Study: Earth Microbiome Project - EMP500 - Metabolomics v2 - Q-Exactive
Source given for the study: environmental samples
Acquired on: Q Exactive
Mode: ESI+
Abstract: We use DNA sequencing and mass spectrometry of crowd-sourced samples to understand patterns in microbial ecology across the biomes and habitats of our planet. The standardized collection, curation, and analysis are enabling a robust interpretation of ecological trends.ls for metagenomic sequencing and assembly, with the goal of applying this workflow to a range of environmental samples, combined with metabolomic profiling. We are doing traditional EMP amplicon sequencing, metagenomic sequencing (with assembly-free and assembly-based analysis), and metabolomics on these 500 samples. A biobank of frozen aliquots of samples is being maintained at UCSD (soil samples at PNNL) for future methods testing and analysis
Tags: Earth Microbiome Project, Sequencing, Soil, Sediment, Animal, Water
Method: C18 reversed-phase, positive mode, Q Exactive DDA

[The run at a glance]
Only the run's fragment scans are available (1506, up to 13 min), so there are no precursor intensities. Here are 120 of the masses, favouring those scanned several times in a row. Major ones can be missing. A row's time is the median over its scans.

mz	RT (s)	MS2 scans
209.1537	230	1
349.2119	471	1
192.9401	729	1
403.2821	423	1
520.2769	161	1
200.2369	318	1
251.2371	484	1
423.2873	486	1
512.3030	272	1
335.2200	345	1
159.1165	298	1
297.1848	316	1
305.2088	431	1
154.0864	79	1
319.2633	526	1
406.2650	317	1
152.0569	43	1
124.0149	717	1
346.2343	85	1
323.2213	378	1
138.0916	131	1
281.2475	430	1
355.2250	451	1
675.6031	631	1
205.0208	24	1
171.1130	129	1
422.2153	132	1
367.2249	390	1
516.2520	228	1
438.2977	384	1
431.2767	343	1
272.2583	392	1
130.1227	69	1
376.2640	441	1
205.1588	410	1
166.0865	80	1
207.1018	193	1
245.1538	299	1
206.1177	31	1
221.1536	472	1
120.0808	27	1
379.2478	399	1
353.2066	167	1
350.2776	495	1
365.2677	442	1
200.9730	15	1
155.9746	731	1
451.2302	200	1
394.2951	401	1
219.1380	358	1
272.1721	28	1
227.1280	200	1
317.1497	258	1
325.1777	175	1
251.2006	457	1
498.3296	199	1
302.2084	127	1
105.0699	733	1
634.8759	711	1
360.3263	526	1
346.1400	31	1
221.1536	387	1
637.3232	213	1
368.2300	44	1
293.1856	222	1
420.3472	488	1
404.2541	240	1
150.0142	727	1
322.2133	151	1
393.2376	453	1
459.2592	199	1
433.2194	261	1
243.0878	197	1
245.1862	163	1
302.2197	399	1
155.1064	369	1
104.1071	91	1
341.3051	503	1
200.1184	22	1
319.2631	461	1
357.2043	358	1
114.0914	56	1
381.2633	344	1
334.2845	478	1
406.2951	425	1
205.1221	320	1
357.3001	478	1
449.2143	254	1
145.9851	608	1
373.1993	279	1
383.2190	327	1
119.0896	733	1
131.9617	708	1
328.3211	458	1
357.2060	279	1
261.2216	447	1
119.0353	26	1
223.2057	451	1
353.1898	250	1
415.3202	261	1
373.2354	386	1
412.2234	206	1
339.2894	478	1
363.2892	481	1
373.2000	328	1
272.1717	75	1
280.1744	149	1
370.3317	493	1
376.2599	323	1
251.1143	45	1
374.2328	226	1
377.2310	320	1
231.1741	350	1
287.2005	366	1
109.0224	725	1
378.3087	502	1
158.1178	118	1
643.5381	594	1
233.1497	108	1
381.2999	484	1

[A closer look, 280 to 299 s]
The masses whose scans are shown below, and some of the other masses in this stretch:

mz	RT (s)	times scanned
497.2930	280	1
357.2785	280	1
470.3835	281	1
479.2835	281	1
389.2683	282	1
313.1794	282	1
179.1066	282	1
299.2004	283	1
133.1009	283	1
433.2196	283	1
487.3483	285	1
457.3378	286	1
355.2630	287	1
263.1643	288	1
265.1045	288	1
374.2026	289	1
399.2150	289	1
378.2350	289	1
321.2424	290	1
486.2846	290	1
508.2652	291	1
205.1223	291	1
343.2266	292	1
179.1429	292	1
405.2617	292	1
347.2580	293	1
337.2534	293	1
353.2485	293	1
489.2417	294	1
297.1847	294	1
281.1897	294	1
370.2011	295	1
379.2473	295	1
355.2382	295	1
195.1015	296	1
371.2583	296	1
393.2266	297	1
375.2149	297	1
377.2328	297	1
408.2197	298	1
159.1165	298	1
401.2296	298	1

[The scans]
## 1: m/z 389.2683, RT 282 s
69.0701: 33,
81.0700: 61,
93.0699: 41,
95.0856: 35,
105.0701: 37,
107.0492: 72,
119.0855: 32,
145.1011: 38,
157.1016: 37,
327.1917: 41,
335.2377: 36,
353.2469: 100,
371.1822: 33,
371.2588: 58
Formula only (level 4): ion C24H37O4+; adduct uncertain.
Peaks: 69.0701 C5H9+ | 81.0700 C6H9+ | 93.0699 C7H9+ | 95.0856 C7H11+ | 105.0701 C8H9+ | 107.0492 C7H7O+ | 119.0855 C9H11+ | 145.1011 C11H13+ | 157.1016 C12H13+ | 335.2377 C24H31O+ (3 H2O lost) | 353.2469 C24H33O2+ (2 H2O lost) | 371.2588 C24H35O3+ (H2O lost)

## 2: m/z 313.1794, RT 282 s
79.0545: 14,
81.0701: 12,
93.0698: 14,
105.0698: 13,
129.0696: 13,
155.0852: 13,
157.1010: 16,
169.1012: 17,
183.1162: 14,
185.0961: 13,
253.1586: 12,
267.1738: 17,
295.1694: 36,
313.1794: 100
The ion is C20H25O3+. (p = 0.99).
Peaks: 79.0545 C6H7+ | 81.0701 C6H9+ | 93.0698 C7H9+ | 105.0698 C8H9+ | 129.0696 C10H9+ | 155.0852 C12H11+ | 157.1010 C12H13+ | 169.1012 C13H13+ | 183.1162 C14H15+ | 185.0961 C13H13O+ | 253.1586 C18H21O+ (C2H4O2 lost) | 267.1738 C19H23O+ (CH2O2 lost) | 295.1694 C20H23O2+ (H2O lost) | 313.1794 C20H25O3+ precursor

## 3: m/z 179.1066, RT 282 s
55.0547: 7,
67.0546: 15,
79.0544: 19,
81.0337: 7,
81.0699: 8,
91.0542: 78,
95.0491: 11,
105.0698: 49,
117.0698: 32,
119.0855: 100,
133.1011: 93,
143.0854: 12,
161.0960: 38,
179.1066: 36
Likely formula C11H14O2 ([M+H]+, ion C11H15O2+). (p = 0.75).
Peaks: 55.0547 C4H7+ | 67.0546 C5H7+ | 79.0544 C6H7+ | 81.0337 C5H5O+ (C6H10O lost) | 81.0699 C6H9+ (C5H6O2 lost) | 91.0542 C7H7+ (C4H8O2 lost) | 95.0491 C6H7O+ (C5H8O lost) | 105.0698 C8H9+ (C3H6O2 lost) | 117.0698 C9H9+ (C2H6O2 lost) | 119.0855 C9H11+ (C2H4O2 lost) | 143.0854 C11H11+ (2 H2O lost) | 161.0960 C11H13O+ (H2O lost) | 179.1066 C11H15O2+ precursor

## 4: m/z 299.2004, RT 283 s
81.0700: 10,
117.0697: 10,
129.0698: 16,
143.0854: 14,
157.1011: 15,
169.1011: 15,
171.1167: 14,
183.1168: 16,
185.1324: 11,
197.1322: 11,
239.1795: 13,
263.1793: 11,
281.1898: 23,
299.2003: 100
The ion is C20H27O2+. (p = 1.00).
Peaks: 81.0700 C6H9+ | 117.0697 C9H9+ | 129.0698 C10H9+ | 143.0854 C11H11+ | 157.1011 C12H13+ | 169.1011 C13H13+ | 171.1167 C13H15+ | 183.1168 C14H15+ | 185.1324 C14H17+ | 197.1322 C15H17+ | 239.1795 C18H23+ (C2H4O2 lost) | 263.1793 C20H23+ (2 H2O lost) | 281.1898 C20H25O+ (H2O lost) | 299.2003 C20H27O2+ precursor

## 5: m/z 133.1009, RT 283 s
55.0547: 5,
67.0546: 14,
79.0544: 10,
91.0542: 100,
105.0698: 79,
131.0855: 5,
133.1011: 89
The ion is C10H13+. (p = 1.00).
Peaks: 55.0547 C4H7+ (C6H6 lost) | 67.0546 C5H7+ (C5H6 lost) | 79.0544 C6H7+ (C4H6 lost) | 91.0542 C7H7+ (C3H6 lost) | 105.0698 C8H9+ (C2H4 lost)

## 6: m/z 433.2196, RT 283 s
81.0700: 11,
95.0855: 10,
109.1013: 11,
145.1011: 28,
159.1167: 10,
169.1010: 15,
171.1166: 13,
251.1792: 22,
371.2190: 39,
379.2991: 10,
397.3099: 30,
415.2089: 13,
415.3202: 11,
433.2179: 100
Likely formula C22H34O7 ([M+Na]+, ion C22H34NaO7+). (p = 0.91).
Peaks: 81.0700 C6H9+ | 95.0855 C7H11+ | 109.1013 C8H13+ | 145.1011 C11H13+ | 159.1167 C12H15+ | 169.1010 C13H13+ | 171.1166 C13H15+ | 251.1792 C19H23+ | 371.2190 C21H32NaO4+ (CH2O3 lost) | 415.2089 C22H32NaO6+ (H2O lost) | 433.2179 C22H34NaO7+ precursor

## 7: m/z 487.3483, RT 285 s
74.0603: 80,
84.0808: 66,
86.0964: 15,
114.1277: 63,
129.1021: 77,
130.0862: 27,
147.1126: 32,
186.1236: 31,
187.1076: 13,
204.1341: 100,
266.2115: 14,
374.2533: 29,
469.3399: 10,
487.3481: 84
Small ions: 147.1126 C6H15N2O2+, 130.0862 C6H12NO2+, 129.1021 C6H13N2O+, 114.1277 C7H16N+, 86.0964 C5H12N+, 84.0808 C5H10N+, 74.0603 C3H8NO+. Tentative formulas, best first: C24H47N4O6+ 0.27. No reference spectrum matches.

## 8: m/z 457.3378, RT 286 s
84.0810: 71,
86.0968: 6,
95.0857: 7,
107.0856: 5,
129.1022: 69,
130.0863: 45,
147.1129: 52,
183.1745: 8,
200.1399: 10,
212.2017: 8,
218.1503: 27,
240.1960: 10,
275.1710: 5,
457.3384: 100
Likely formula C23H44N4O5 ([M+H]+, ion C23H45N4O5+). (p = 0.90).
Candidates for C23H44N4O5 [M+H]+, with the chance of each: CCCCCCCCCCCC(=O)NCC(=O)NC(C)C(=O)NC(CCCCN)C(=O)O (in silico), p=0.17 | something else, p=0.83
Peaks: 84.0810 C5H10N+ | 86.0968 C5H12N+ | 95.0857 C7H11+ | 107.0856 C8H11+ | 129.1022 C6H13N2O+ | 130.0863 C6H12NO2+ | 147.1129 C6H15N2O2+ | 183.1745 C12H23O+ | 200.1399 C9H18N3O2+ | 212.2017 C13H26NO+ | 218.1503 C9H20N3O3+ | 240.1960 C14H26NO2+ | 275.1710 C11H23N4O4+ | 457.3384 C23H45N4O5+ precursor

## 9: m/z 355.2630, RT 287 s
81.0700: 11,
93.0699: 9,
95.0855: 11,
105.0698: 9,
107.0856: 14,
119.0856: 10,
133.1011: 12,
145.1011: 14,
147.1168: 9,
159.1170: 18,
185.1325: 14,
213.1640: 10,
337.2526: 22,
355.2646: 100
Likely formula C24H38O4 ([M+H-2H2O]+, ion C24H35O2+). (p = 0.82).
Peaks: 81.0700 C6H9+ | 93.0699 C7H9+ | 95.0855 C7H11+ | 105.0698 C8H9+ | 107.0856 C8H11+ | 119.0856 C9H11+ | 145.1011 C11H13+ | 147.1168 C11H15+ | 159.1170 C12H15+ | 185.1325 C14H17+ | 213.1640 C16H21+ | 337.2526 C24H33O+ (H2O lost) | 355.2646 C24H35O2+ precursor

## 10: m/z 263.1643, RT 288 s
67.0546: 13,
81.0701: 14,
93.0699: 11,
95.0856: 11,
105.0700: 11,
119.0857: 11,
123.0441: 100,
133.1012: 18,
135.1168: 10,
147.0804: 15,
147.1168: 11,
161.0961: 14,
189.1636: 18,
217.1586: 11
The ion is C16H23O3+. (p = 0.99).
Peaks: 67.0546 C5H7+ | 81.0701 C6H9+ | 93.0699 C7H9+ | 95.0856 C7H11+ | 105.0700 C8H9+ | 119.0857 C9H11+ | 123.0441 C7H7O2+ | 135.1168 C10H15+ | 147.0804 C10H11O+ | 147.1168 C11H15+ | 161.0961 C11H13O+ | 189.1636 C14H21+ (C2H2O3 lost) | 217.1586 C15H21O+ (CH2O2 lost)

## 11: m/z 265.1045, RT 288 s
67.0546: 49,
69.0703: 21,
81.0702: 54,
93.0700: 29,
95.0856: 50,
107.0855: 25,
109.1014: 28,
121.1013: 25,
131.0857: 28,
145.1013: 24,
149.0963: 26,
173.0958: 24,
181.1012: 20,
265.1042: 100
Likely formula C12H18O5 ([M+Na]+, ion C12H18NaO5+). (p = 0.74).
Peaks: 67.0546 C5H7+ | 69.0703 C5H9+ | 81.0702 C6H9+ | 93.0700 C7H9+ | 95.0856 C7H11+ | 107.0855 C8H11+ | 109.1014 C8H13+ | 131.0857 C10H11+ | 145.1013 C11H13+ | 149.0963 C10H13O+ | 173.0958 C12H13O+ | 265.1042 C12H18NaO5+ precursor

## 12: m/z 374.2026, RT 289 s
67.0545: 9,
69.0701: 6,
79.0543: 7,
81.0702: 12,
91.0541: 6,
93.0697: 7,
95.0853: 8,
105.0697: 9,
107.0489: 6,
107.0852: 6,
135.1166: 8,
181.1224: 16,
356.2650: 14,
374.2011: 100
Small ions: 135.1166 C10H15+, 107.0852 C8H11+, 107.0489 C7H7O+, 105.0697 C8H9+, 95.0853 C7H11+, 93.0697 C7H9+, 91.0541 C7H7+, 81.0702 C6H9+, 79.0543 C6H7+, 69.0701 C5H9+, 67.0545 C5H7+. Formula: undetermined. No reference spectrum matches.

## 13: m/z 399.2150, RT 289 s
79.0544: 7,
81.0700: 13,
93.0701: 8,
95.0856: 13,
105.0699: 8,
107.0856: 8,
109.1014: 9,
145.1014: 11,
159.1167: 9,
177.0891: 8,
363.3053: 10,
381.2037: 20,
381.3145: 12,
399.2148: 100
Precursor loses H2O to 381.2037. Small ions: 159.1167 C12H15+, 145.1014 C11H13+, 109.1014 C8H13+, 107.0856 C8H11+, 105.0699 C8H9+, 95.0856 C7H11+, 93.0701 C7H9+, 81.0700 C6H9+, 79.0544 C6H7+. Formula: undetermined. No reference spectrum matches.

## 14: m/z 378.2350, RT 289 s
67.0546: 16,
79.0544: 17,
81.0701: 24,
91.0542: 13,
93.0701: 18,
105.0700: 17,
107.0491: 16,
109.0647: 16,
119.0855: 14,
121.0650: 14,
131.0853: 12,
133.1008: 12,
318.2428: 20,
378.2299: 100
Small ions: 131.0853 C10H11+, 121.0650 C8H9O+, 119.0855 C9H11+, 109.0647 C7H9O+, 107.0491 C7H7O+, 105.0700 C8H9+, 93.0701 C7H9+, 91.0542 C7H7+, 81.0701 C6H9+, 79.0544 C6H7+, 67.0546 C5H7+. Formula: undetermined. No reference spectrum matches.

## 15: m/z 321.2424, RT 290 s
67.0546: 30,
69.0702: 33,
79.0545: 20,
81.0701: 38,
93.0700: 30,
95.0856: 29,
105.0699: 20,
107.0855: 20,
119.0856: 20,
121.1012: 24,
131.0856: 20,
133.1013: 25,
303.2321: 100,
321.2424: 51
Likely formula C20H32O3 ([M+H]+, ion C20H33O3+). (p = 0.80).
Peaks: 67.0546 C5H7+ | 69.0702 C5H9+ | 79.0545 C6H7+ | 81.0701 C6H9+ | 93.0700 C7H9+ | 95.0856 C7H11+ | 105.0699 C8H9+ | 107.0855 C8H11+ | 119.0856 C9H11+ | 131.0856 C10H11+ | 303.2321 C20H31O2+ (H2O lost) | 321.2424 C20H33O3+ precursor

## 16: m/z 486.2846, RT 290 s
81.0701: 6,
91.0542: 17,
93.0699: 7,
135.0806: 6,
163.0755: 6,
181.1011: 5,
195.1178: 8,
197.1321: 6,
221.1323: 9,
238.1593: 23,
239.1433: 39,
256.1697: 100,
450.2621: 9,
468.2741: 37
Likely formula C28H39NO6 ([M+H]+, ion C28H40NO6+). (p = 0.76).
Peaks: 81.0701 C6H9+ | 91.0542 C7H7+ | 93.0699 C7H9+ | 135.0806 C9H11O+ | 163.0755 C10H11O2+ | 181.1011 C14H13+ | 195.1178 C15H15+ | 197.1321 C15H17+ | 221.1323 C17H17+ | 238.1593 C17H20N+ | 239.1433 C17H19O+ | 256.1697 C17H22NO+ | 450.2621 C28H36NO4+ (2 H2O lost) | 468.2741 C28H38NO5+ (H2O lost)

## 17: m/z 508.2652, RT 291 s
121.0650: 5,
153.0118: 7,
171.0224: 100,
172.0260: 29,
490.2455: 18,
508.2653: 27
Comes out with scan 16, and together they fit one molecule, C28H39NO6, as [M+H]+ there and [M+Na]+ here. That would make the ion C28H39NNaO6+.
Peaks: 121.0650 C8H9O+ | 508.2653 C28H39NNaO6+ precursor

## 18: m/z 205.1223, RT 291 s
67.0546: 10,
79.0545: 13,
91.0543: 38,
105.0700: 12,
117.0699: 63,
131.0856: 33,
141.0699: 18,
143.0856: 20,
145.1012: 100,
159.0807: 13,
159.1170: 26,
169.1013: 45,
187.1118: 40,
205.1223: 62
The ion is C13H17O2+. (p = 1.00).
Peaks: 67.0546 C5H7+ | 79.0545 C6H7+ | 91.0543 C7H7+ | 105.0700 C8H9+ | 117.0699 C9H9+ (C4H8O2 lost) | 131.0856 C10H11+ (C3H6O2 lost) | 141.0699 C11H9+ | 143.0856 C11H11+ (C2H6O2 lost) | 145.1012 C11H13+ (C2H4O2 lost) | 159.0807 C11H11O+ (C2H6O lost) | 159.1170 C12H15+ (CH2O2 lost) | 169.1013 C13H13+ (2 H2O lost) | 187.1118 C13H15O+ (H2O lost) | 205.1223 C13H17O2+ precursor

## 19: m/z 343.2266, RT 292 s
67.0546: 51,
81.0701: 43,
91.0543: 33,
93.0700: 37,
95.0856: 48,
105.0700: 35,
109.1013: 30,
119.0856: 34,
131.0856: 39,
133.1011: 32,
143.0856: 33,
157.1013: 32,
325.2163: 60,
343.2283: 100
The ion is C22H31O3+. (p = 1.00).
Peaks: 67.0546 C5H7+ | 81.0701 C6H9+ | 91.0543 C7H7+ | 93.0700 C7H9+ | 95.0856 C7H11+ | 105.0700 C8H9+ | 109.1013 C8H13+ | 119.0856 C9H11+ | 131.0856 C10H11+ | 143.0856 C11H11+ | 157.1013 C12H13+ | 325.2163 C22H29O2+ (H2O lost) | 343.2283 C22H31O3+ precursor

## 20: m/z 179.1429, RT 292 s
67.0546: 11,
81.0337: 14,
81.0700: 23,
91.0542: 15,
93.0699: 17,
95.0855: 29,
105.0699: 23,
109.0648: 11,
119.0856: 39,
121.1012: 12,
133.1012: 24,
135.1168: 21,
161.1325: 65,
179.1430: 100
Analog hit: 12-Hydroxy lauric acid | O=C(O)CCCCCCCCCCCO | [M+H-2H2O]+ | delta -2.0157 | -H2. That gives C12H19O+. The scaffold is a hypothesis.
Peaks: 67.0546 C5H7+ | 81.0337 C5H5O+ (C7H14 lost) | 81.0700 C6H9+ (C6H10O lost) | 91.0542 C7H7+ (C5H12O lost) | 93.0699 C7H9+ (C5H10O lost) | 95.0855 C7H11+ (C5H8O lost) | 105.0699 C8H9+ (C4H10O lost) | 109.0648 C7H9O+ (C5H10 lost) | 119.0856 C9H11+ (C3H8O lost) | 135.1168 C10H15+ (C2H4O lost) | 161.1325 C12H17+ (H2O lost) | 179.1430 C12H19O+ precursor

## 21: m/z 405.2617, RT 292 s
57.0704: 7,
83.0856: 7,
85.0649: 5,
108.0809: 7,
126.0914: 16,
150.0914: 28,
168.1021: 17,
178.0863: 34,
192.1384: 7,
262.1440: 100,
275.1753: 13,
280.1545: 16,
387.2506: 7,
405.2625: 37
Small ions: 150.0914 C9H12NO+, 126.0914 C7H12NO+, 108.0809 C7H10N+, 85.0649 C5H9O+, 83.0856 C6H11+, 57.0704 C4H9+. Formula: undetermined. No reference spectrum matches.

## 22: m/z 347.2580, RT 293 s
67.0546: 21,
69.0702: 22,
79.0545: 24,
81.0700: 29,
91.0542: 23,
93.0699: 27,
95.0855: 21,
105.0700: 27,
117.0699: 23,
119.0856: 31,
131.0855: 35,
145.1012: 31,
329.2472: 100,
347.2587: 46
The ion is C22H35O3+. (p = 1.00).
Candidates for C22H36O4 [M+H-H2O]+, with the chance of each: Ciprostene (calcium salt), CCCCCC(O)C=CC1C(O)CC2(C)CC(=CCCCC(=O)O)CC12, p=0.11 | CCCCCC(O)C=CC1C(O)CC2CC(C(C)CCCC(=O)O)=CC21, p=0.08 | something else, p=0.81
Peaks: 67.0546 C5H7+ | 69.0702 C5H9+ | 79.0545 C6H7+ | 81.0700 C6H9+ | 91.0542 C7H7+ | 93.0699 C7H9+ | 95.0855 C7H11+ | 105.0700 C8H9+ | 117.0699 C9H9+ | 119.0856 C9H11+ | 131.0855 C10H11+ | 145.1012 C11H13+ | 329.2472 C22H33O2+ (H2O lost) | 347.2587 C22H35O3+ precursor

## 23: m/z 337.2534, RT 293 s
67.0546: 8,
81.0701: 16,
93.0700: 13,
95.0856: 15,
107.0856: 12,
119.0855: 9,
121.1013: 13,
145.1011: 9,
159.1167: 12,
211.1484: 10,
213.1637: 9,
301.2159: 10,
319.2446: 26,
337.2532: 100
The ion is C24H33O+. (p = 0.98).
Peaks: 67.0546 C5H7+ | 81.0701 C6H9+ | 93.0700 C7H9+ | 95.0856 C7H11+ | 107.0856 C8H11+ | 119.0855 C9H11+ | 145.1011 C11H13+ | 159.1167 C12H15+ | 211.1484 C16H19+ | 213.1637 C16H21+ | 337.2532 C24H33O+ precursor

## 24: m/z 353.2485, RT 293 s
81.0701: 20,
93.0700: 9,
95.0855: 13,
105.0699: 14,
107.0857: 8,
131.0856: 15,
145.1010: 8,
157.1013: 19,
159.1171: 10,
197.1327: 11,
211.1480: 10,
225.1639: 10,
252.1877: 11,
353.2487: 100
The ion is C24H33O2+. (p = 0.99). Class: Steroids and steroid derivatives.
Peaks: 81.0701 C6H9+ | 93.0700 C7H9+ | 95.0855 C7H11+ | 105.0699 C8H9+ | 107.0857 C8H11+ | 131.0856 C10H11+ | 145.1010 C11H13+ | 157.1013 C12H13+ | 159.1171 C12H15+ | 197.1327 C15H17+ | 211.1480 C16H19+ | 225.1639 C17H21+ | 252.1877 C19H24+• | 353.2487 C24H33O2+ precursor

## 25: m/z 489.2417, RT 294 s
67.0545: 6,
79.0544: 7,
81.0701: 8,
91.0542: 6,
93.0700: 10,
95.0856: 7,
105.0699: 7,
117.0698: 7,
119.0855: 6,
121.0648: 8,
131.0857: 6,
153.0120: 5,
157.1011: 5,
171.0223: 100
Tentative formulas, best first: C26H37N2O5S+ 0.80; C20H38N2NaO10+ 0.11. Under C26H37N2O5S+: assigned product ions: 157.1011 C12H13+, 153.0120 C6H5N2OS+, 131.0857 C10H11+, 121.0648 C8H9O+, 119.0855 C9H11+, 117.0698 C9H9+, 105.0699 C8H9+, 95.0856 C7H11+, 93.0700 C7H9+, 91.0542 C7H7+, 81.0701 C6H9+, 79.0544 C6H7+, 67.0545 C5H7+. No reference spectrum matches.

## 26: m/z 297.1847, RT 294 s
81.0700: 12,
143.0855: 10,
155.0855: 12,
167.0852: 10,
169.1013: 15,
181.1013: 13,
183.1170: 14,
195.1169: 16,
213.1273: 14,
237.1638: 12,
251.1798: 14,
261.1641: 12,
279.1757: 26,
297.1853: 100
The ion is C20H25O2+. (p = 1.00).
Peaks: 81.0700 C6H9+ | 143.0855 C11H11+ | 155.0855 C12H11+ | 167.0852 C13H11+ | 169.1013 C13H13+ | 181.1013 C14H13+ | 183.1170 C14H15+ | 195.1169 C15H15+ | 213.1273 C15H17O+ (C5H8O lost) | 237.1638 C18H21+ (C2H4O2 lost) | 251.1798 C19H23+ (CH2O2 lost) | 261.1641 C20H21+ (2 H2O lost) | 297.1853 C20H25O2+ precursor

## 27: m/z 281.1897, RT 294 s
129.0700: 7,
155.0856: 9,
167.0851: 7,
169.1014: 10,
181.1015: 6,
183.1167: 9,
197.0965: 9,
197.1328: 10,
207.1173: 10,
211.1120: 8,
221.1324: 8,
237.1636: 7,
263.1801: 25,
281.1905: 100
The ion is C20H25O+. (p = 0.99).
Peaks: 129.0700 C10H9+ | 155.0856 C12H11+ | 167.0851 C13H11+ | 169.1014 C13H13+ | 181.1015 C14H13+ | 183.1167 C14H15+ (C6H10O lost) | 197.0965 C14H13O+ (C6H12 lost) | 197.1328 C15H17+ (C5H8O lost) | 207.1173 C16H15+ (C4H10O lost) | 211.1120 C15H15O+ (C5H10 lost) | 221.1324 C17H17+ (C3H8O lost) | 237.1636 C18H21+ (C2H4O lost) | 263.1801 C20H23+ (H2O lost) | 281.1905 C20H25O+ precursor

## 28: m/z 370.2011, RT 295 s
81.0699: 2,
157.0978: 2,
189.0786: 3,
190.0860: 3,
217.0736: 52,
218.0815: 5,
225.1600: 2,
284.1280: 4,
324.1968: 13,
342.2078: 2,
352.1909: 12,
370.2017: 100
The ion is C22H28NO4+. (p = 0.99).
Peaks: 81.0699 C6H9+ | 190.0860 C11H12NO2+ | 217.0736 C12H11NO3+• | 218.0815 C12H12NO3+ | 284.1280 C17H18NO3+ (C5H10O lost) | 324.1968 C21H26NO2+ (CH2O2 lost) | 342.2078 C21H28NO3+ (CO lost) | 352.1909 C22H26NO3+ (H2O lost) | 370.2017 C22H28NO4+ precursor

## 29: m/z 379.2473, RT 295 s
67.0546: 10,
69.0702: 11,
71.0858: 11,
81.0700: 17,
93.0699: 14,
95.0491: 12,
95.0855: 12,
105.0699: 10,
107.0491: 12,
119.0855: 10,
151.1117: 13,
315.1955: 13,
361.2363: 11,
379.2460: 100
The ion is C22H35O5+. (p = 0.99).
Peaks: 67.0546 C5H7+ | 69.0702 C5H9+ | 71.0858 C5H11+ | 81.0700 C6H9+ | 93.0699 C7H9+ | 95.0491 C6H7O+ | 95.0855 C7H11+ | 105.0699 C8H9+ | 107.0491 C7H7O+ | 119.0855 C9H11+ | 151.1117 C10H15O+ | 315.1955 C20H27O3+ | 361.2363 C22H33O4+ (H2O lost) | 379.2460 C22H35O5+ precursor

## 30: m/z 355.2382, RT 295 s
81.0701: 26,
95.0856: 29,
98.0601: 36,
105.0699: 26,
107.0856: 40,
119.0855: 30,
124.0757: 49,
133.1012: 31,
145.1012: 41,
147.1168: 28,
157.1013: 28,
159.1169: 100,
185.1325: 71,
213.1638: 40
Ion formula probably C22H31N2O2+. A better scan would help confirm this. (p = 0.80).
Peaks: 81.0701 C6H9+ | 95.0856 C7H11+ | 98.0601 C5H8NO+ | 105.0699 C8H9+ | 107.0856 C8H11+ | 119.0855 C9H11+ | 124.0757 C7H10NO+ | 145.1012 C11H13+ | 147.1168 C11H15+ | 157.1013 C12H13+ | 159.1169 C12H15+ | 185.1325 C14H17+ | 213.1638 C16H21+

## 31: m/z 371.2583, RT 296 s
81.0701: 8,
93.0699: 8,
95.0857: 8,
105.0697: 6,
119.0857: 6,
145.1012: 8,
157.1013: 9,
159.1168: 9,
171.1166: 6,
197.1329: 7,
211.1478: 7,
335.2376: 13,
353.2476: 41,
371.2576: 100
The ion is C24H35O3+. (p = 1.00).
Peaks: 81.0701 C6H9+ | 93.0699 C7H9+ | 95.0857 C7H11+ | 105.0697 C8H9+ | 119.0857 C9H11+ | 145.1012 C11H13+ | 157.1013 C12H13+ | 159.1168 C12H15+ | 171.1166 C13H15+ | 197.1329 C15H17+ | 211.1478 C16H19+ | 335.2376 C24H31O+ (2 H2O lost) | 353.2476 C24H33O2+ (H2O lost) | 371.2576 C24H35O3+ precursor

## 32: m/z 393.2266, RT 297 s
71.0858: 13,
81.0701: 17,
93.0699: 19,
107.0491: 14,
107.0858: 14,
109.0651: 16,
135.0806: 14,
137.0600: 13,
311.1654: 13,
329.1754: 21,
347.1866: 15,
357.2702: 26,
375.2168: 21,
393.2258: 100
Ion formula probably C22H33O6+. (p = 0.79).
Peaks: 71.0858 C5H11+ | 81.0701 C6H9+ | 93.0699 C7H9+ | 107.0491 C7H7O+ | 107.0858 C8H11+ | 109.0651 C7H9O+ | 135.0806 C9H11O+ | 137.0600 C8H9O2+ | 311.1654 C20H23O3+ | 329.1754 C20H25O4+ | 347.1866 C20H27O5+ (C2H6O lost) | 375.2168 C22H31O5+ (H2O lost) | 393.2258 C22H33O6+ precursor

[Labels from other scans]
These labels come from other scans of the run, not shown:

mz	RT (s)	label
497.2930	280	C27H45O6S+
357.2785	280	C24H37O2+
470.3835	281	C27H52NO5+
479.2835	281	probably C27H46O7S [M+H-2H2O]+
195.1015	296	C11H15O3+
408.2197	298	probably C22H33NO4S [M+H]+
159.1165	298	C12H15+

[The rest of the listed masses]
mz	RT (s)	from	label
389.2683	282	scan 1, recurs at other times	C24H37O4+ (perhaps background, or a peak's tail)
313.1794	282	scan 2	C20H25O3+
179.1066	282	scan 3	probably C11H14O2 [M+H]+
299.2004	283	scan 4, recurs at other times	C20H27O2+ (perhaps background, or a peak's tail)
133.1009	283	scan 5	C10H13+
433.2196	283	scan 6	probably C22H34O7 [M+Na]+
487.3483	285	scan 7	unknown
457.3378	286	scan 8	probably C23H44N4O5 [M+H]+
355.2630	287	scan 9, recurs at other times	probably C24H38O4 [M+H-2H2O]+ (perhaps background, or a peak's tail)
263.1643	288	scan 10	C16H23O3+
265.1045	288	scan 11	probably C12H18O5 [M+Na]+
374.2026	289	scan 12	unknown
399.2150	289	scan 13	unknown
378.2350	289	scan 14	unknown
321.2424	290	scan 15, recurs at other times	probably C20H32O3 [M+H]+ (perhaps background, or a peak's tail)
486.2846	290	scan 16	probably C28H39NO6 [M+H]+
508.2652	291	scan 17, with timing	probably [M+Na]+ of the molecule that gives 486.2846 (C28H39NO6)
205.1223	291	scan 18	C13H17O2+
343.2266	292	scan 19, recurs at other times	C22H31O3+ (perhaps background, or a peak's tail)
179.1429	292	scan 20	C12H19O+
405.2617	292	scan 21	unknown
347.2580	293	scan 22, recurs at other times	C22H35O3+ (perhaps background, or a peak's tail)
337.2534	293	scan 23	C24H33O+
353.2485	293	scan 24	C24H33O2+
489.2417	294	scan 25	unknown
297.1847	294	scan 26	C20H25O2+
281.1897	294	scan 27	C20H25O+
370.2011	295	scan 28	C22H28NO4+
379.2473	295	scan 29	C22H35O5+
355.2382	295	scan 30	tentatively C22H31N2O2+
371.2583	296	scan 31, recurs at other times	C24H35O3+ (perhaps background, or a peak's tail)
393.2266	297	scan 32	tentatively C22H33O6+
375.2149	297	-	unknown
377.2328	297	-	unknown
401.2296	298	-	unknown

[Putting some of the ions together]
- At 290 s, 2 masses probably come from one molecule, C28H39NO6: 486.2846 [M+H]+ and 508.2652 [M+Na]+.